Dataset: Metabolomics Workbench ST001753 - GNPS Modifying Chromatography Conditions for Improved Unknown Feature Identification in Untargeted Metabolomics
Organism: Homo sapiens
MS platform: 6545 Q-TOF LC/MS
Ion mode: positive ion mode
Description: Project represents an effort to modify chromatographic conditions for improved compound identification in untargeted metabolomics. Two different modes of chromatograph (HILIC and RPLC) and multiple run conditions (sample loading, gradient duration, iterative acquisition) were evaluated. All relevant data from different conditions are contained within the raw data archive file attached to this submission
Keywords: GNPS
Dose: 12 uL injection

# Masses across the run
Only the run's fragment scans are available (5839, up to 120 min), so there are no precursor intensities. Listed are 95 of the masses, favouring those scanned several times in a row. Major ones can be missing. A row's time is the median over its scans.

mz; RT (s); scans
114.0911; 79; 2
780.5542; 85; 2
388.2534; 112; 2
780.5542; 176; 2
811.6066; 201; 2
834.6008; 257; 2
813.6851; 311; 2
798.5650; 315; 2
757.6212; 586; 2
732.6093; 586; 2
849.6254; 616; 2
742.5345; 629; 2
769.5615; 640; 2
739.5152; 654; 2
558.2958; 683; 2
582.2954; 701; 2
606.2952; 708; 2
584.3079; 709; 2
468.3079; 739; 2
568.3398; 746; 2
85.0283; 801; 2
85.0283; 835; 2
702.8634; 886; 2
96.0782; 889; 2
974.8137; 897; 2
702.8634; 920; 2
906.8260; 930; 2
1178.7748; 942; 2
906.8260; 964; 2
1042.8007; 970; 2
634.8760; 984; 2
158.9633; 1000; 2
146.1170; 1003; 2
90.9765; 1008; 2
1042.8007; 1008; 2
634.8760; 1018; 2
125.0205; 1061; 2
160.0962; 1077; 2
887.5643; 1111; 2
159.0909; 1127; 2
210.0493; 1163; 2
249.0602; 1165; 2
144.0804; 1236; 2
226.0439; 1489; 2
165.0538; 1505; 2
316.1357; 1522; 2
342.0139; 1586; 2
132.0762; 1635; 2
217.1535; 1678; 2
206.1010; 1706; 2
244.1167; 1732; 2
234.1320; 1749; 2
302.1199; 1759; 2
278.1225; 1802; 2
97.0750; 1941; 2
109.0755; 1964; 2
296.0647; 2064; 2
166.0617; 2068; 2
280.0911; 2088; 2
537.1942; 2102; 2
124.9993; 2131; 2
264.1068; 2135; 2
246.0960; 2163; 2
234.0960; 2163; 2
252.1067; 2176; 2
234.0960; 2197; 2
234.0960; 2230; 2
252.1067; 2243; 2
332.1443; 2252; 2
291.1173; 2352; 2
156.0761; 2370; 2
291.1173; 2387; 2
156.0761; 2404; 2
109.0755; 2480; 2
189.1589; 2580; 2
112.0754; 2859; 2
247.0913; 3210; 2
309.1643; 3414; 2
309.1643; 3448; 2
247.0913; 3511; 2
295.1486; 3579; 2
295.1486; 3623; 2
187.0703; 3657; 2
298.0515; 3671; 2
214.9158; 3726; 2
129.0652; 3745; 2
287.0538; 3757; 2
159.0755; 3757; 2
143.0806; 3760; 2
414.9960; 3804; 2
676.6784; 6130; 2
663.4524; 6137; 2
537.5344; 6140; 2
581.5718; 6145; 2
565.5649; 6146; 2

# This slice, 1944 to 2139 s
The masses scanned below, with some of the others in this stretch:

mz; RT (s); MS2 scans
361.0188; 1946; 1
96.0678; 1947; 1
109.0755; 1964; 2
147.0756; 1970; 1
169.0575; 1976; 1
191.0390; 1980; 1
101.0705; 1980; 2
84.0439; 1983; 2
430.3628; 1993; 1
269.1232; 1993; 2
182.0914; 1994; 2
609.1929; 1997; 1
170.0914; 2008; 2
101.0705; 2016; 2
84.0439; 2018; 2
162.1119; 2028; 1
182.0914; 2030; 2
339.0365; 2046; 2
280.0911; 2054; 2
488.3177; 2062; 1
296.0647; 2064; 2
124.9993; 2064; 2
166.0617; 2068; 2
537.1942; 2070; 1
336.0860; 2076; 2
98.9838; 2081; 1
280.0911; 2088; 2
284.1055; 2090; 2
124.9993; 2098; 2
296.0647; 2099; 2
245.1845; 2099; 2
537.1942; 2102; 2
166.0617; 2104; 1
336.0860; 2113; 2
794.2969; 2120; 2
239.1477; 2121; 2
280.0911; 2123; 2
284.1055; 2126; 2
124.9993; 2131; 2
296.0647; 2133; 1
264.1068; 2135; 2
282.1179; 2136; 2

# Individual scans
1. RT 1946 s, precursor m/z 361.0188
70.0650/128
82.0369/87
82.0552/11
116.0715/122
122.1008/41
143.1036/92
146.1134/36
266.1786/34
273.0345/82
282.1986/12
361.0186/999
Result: Small ions: 116.0715 C5H10NO2+, 70.0650 C4H8N+. Formula: undetermined. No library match.

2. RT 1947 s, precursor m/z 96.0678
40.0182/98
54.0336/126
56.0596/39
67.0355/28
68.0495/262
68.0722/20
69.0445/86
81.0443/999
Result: Small ions: 81.0443 C4H5N2+, 69.0445 C3H5N2+, 68.0495 C4H6N+, 54.0336 C3H4N+, 40.0182 C2H2N+. Formula: undetermined. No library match.

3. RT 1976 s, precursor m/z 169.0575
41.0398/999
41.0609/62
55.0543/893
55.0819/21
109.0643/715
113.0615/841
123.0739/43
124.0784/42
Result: The ion is C5H10N2NaO3+. Another ion of the same compound would help confirm this.

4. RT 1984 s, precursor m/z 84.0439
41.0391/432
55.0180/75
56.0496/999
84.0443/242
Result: Likely formula C4H5NO ([M+H]+, ion C4H6NO+). Confidence 0.78.
Chance of each structure for C4H5NO [M+H]+:
  1H-pyrrol-2-ol, Oc1ccc[nH]1, p=0.06
  3-methylideneazetidin-2-one, C=C1CNC1=O, p=0.05
  allyl isocyanate, C=CCN=C=O, p=0.04
  something else, p=0.85
Peak formulas, by exact mass:
  41.0391 = C3H5+ loss of HNCO
  55.0180 = C3H3O+ loss of CH3N
  56.0496 = C3H6N+ loss of CO
  84.0443 = precursor

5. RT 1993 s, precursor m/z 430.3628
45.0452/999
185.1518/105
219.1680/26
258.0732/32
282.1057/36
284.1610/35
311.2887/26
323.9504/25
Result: Candidate ion formulas, none certain: C23H48N3O4+ 0.25. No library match.

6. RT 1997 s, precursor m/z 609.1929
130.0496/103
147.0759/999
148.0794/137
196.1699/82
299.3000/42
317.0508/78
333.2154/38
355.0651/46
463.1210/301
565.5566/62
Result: Small ions: 147.0759 C5H11N2O3+, 130.0496 C5H8NO3+. Formula: undetermined. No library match.

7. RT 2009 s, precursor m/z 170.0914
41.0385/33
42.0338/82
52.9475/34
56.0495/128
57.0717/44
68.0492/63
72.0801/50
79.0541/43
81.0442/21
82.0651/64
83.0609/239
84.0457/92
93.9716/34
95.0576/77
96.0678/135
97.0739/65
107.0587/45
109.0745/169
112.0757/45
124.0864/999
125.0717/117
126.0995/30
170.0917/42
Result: Likely 1-Methyl-L-histidine, Cn1cnc(CC(N)C(=O)O)c1 (C7H11N3O2, [M+H]+). Confidence 0.86.
Chance of each structure for C7H11N3O2 [M+H]+:
  1-Methyl-L-histidine, Cn1cnc(CC(N)C(=O)O)c1, p=0.86
  something else, p=0.14
Peak formulas, by exact mass:
  42.0338 = C2H4N+
  56.0495 = C3H6N+
  68.0492 = C4H6N+
  72.0801 = C4H10N+ loss of C3H2N2O2
  79.0541 = C6H7+ loss of CH5N3O2
  82.0651 = C5H8N+ loss of C2H4N2O2
  83.0609 = C4H7N2+ (piece *c1cn(C)cn1)
  112.0757 = C6H10NO+ loss of CH2N2O
  124.0864 = C6H10N3+ loss of CH2O2
  125.0717 = C6H9N2O+ loss of CH3NO
  170.0917 = precursor

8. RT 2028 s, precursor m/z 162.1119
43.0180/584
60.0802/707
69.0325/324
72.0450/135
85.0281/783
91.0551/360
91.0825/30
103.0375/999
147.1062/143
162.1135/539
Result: The ion is C7H16NO3+. Confidence 1.00.
Peak formulas, by exact mass:
  43.0180 = C2H3O+
  60.0802 = C3H10N+
  69.0325 = C4H5O+
  72.0450 = C3H6NO+ loss of C4H10O2
  85.0281 = C4H5O2+
  91.0551 = C7H7+
  162.1135 = precursor

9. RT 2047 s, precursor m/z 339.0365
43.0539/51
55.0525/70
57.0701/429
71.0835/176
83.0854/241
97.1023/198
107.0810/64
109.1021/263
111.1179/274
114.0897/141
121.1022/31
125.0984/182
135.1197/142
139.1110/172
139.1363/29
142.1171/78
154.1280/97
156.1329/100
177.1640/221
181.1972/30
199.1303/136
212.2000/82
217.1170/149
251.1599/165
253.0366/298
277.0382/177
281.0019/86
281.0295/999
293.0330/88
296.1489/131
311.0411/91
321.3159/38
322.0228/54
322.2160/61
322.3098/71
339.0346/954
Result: Mass differences fit C3H2O3 to 253.0366. Small ions: 109.1021 C8H13+, 107.0810 C3H11N2O2+, 83.0854 C6H11+, 57.0701 C4H9+, 43.0539 C3H7+. Formula: undetermined. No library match.

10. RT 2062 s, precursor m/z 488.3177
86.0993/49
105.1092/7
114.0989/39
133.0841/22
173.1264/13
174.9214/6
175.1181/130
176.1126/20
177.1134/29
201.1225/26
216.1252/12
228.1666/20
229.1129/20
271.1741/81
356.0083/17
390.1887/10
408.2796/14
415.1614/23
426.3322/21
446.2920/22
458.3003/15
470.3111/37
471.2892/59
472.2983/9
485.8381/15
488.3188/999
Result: Best ion formula, uncertain: C21H42N7O6+. Confidence 0.80.
Peak formulas, by exact mass:
  175.1181 = C6H15N4O2+
  176.1126 = C5H14N5O2+
  201.1225 = C9H17N2O3+
  229.1129 = C5H17N4O6+
  408.2796 = C17H38N5O6+ loss of C4H4N2
  470.3111 = C21H40N7O5+ loss of H2O
  471.2892 = C21H39N6O6+ loss of NH3
  488.3188 = precursor

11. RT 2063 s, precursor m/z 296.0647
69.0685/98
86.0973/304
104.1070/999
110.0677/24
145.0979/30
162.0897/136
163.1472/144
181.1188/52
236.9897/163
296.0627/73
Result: Likely Glycero-3-phosphocholine, C[N+](C)(C)CCOP(=O)([O-])OCC(O)CO (C8H20NO6P, [M+K]+). Another ion of the same compound would help confirm this. Confidence 0.72.
Peak formulas, by exact mass:
  86.0973 = C5H12N+
  104.1070 = C5H14NO+ choline
  296.0627 = precursor

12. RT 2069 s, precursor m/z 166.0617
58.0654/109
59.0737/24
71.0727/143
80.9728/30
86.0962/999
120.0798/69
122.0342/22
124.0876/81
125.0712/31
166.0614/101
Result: Best ion formula, uncertain: C5H13NO3P+. Another ion of the same compound would help confirm this. Confidence 0.77.
Peak formulas, by exact mass:
  58.0654 = C3H8N+
  86.0962 = C5H12N+ loss of HPO3
  166.0614 = precursor

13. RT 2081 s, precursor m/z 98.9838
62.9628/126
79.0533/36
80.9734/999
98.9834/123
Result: Best ion formula, uncertain: H4O4P+. Possibly formed in the source. Confidence 0.81.
Peak formulas, by exact mass:
  80.9734 = H2O3P+ loss of H2O
  98.9834 = precursor

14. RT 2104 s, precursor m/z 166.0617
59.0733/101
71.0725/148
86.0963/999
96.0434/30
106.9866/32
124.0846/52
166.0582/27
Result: Best ion formula, uncertain: C5H13NO3P+. Another ion of the same compound would help confirm this. Confidence 0.70.
Peak formulas, by exact mass:
  86.0963 = C5H12N+ loss of HPO3

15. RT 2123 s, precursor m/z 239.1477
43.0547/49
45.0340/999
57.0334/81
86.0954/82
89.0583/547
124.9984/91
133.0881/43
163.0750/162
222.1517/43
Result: Likely formula C10H22O6 ([M+H]+, ion C10H23O6+). This scan alone may not settle the call. Confidence 0.92.
Chance of each structure for C10H22O6 [M+H]+:
  pentaethylene glycol, OCCOCCOCCOCCOCCO, p=0.46
  something else, p=0.54
Peak formulas, by exact mass:
  43.0547 = C3H7+
  45.0340 = C2H5O+
  57.0334 = C3H5O+

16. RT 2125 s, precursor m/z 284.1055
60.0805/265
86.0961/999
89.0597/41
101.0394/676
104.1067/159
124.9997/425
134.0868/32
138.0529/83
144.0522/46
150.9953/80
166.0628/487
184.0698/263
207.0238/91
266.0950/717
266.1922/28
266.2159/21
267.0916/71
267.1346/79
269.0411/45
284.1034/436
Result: Mass differences fit H2O to 266.0950. Small ions: 104.1067 C5H14NO+, 101.0394 C8H5+, 86.0961 C5H12N+, 60.0805 C3H10N+. Formula: undetermined. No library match.

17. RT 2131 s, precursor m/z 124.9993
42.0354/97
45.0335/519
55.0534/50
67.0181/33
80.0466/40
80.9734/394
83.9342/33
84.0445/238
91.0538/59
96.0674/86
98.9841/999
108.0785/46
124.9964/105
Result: Best ion formula, uncertain: C2H6O4P+. Possibly formed in the source. Confidence 0.85.
Peak formulas, by exact mass:
  45.0335 = C2H5O+ loss of HPO3
  80.9734 = H2O3P+ loss of C2H4O
  98.9841 = H4O4P+ loss of C2H2

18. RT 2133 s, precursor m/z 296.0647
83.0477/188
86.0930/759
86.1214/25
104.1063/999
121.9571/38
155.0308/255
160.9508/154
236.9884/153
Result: Best ion formula, uncertain: C8H20KNO6P+. Another ion of the same compound would help confirm this.

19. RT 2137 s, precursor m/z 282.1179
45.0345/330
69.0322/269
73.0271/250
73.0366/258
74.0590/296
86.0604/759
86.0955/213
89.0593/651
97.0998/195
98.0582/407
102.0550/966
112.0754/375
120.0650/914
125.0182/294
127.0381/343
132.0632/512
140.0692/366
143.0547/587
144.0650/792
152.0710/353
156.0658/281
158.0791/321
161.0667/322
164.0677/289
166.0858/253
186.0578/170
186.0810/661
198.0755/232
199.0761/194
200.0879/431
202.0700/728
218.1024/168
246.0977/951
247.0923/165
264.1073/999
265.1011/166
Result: Best ion formula, uncertain: C10H20NO8+. Confidence 0.83.
Peak formulas, by exact mass:
  45.0345 = C2H5O+
  69.0322 = C4H5O+
  74.0590 = C3H8NO+
  86.0604 = C4H8NO+
  86.0955 = C5H12N+
  89.0593 = C4H9O2+
  102.0550 = C4H8NO2+
  112.0754 = C6H10NO+
  120.0650 = C4H10NO3+
  127.0381 = C6H7O3+
  144.0650 = C6H10NO3+
  152.0710 = C8H10NO2+
  156.0658 = C7H10NO3+
  166.0858 = C9H12NO2+
  198.0755 = C9H12NO4+
  202.0700 = C8H12NO5+
  218.1024 = C9H16NO5+ loss of CH2O2 + H2O
  246.0977 = C10H16NO6+ loss of 2 H2O
  264.1073 = C10H18NO7+ loss of H2O

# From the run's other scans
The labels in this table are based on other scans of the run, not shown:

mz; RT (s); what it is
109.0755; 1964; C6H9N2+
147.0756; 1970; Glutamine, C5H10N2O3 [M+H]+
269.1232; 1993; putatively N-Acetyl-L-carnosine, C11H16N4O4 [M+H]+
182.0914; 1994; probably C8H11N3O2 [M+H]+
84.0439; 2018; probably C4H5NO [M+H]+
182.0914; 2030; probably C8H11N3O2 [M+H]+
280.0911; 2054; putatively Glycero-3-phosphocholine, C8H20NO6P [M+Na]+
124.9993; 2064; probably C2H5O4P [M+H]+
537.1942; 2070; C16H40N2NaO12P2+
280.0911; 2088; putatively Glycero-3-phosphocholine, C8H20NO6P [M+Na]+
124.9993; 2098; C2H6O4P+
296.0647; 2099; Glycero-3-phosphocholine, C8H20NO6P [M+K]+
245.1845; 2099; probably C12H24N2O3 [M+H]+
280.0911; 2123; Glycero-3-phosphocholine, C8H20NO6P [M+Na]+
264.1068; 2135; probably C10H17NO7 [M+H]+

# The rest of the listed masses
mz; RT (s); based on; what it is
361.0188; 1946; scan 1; unknown
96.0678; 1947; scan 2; unknown
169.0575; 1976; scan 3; probably C5H10N2NaO3+
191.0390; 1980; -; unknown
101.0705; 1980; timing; probably [M+NH4]+ of the molecule that gives 84.0439 (C4H5NO)
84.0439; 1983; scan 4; probably C4H5NO [M+H]+
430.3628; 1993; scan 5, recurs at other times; unknown (perhaps background, or a peak's tail)
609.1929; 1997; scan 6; unknown
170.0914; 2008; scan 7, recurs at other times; likely 1-Methyl-L-histidine, C7H11N3O2 [M+H]+ (perhaps background, or a peak's tail)
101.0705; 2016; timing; probably [M+NH4]+ of the molecule that gives 84.0439 (C4H5NO)
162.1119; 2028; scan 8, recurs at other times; C7H16NO3+ (perhaps background, or a peak's tail)
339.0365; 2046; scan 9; unknown
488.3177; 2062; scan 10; tentatively C21H42N7O6+
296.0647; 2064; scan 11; likely Glycero-3-phosphocholine, C8H20NO6P [M+K]+
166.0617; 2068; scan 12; tentatively C5H13NO3P+
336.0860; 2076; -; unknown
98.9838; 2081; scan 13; tentatively H4O4P+
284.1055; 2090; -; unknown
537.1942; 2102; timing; probably [2M+Na]+ of the molecule that gives 296.0647 (Glycero-3-phosphocholine)
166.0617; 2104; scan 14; tentatively C5H13NO3P+
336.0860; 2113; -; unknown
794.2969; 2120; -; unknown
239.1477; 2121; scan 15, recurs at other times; probably C10H22O6 [M+H]+ (perhaps background, or a peak's tail)
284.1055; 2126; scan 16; unknown
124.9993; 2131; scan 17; tentatively C2H6O4P+
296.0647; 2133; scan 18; tentatively C8H20KNO6P+
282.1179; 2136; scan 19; tentatively C10H20NO8+

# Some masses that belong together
- At 1983 s, 2 masses probably come from one molecule, C4H5NO: 84.0439 [M+H]+ and 101.0705 [M+NH4]+.
- At 2018 s, 2 masses probably come from one molecule, C4H5NO: 84.0439 [M+H]+ and 101.0705 [M+NH4]+.
- At 2099 s, 2 masses probably come from one molecule, Glycero-3-phosphocholine (C8H20NO6P): 296.0647 [M+K]+ and 537.1942 [2M+Na]+.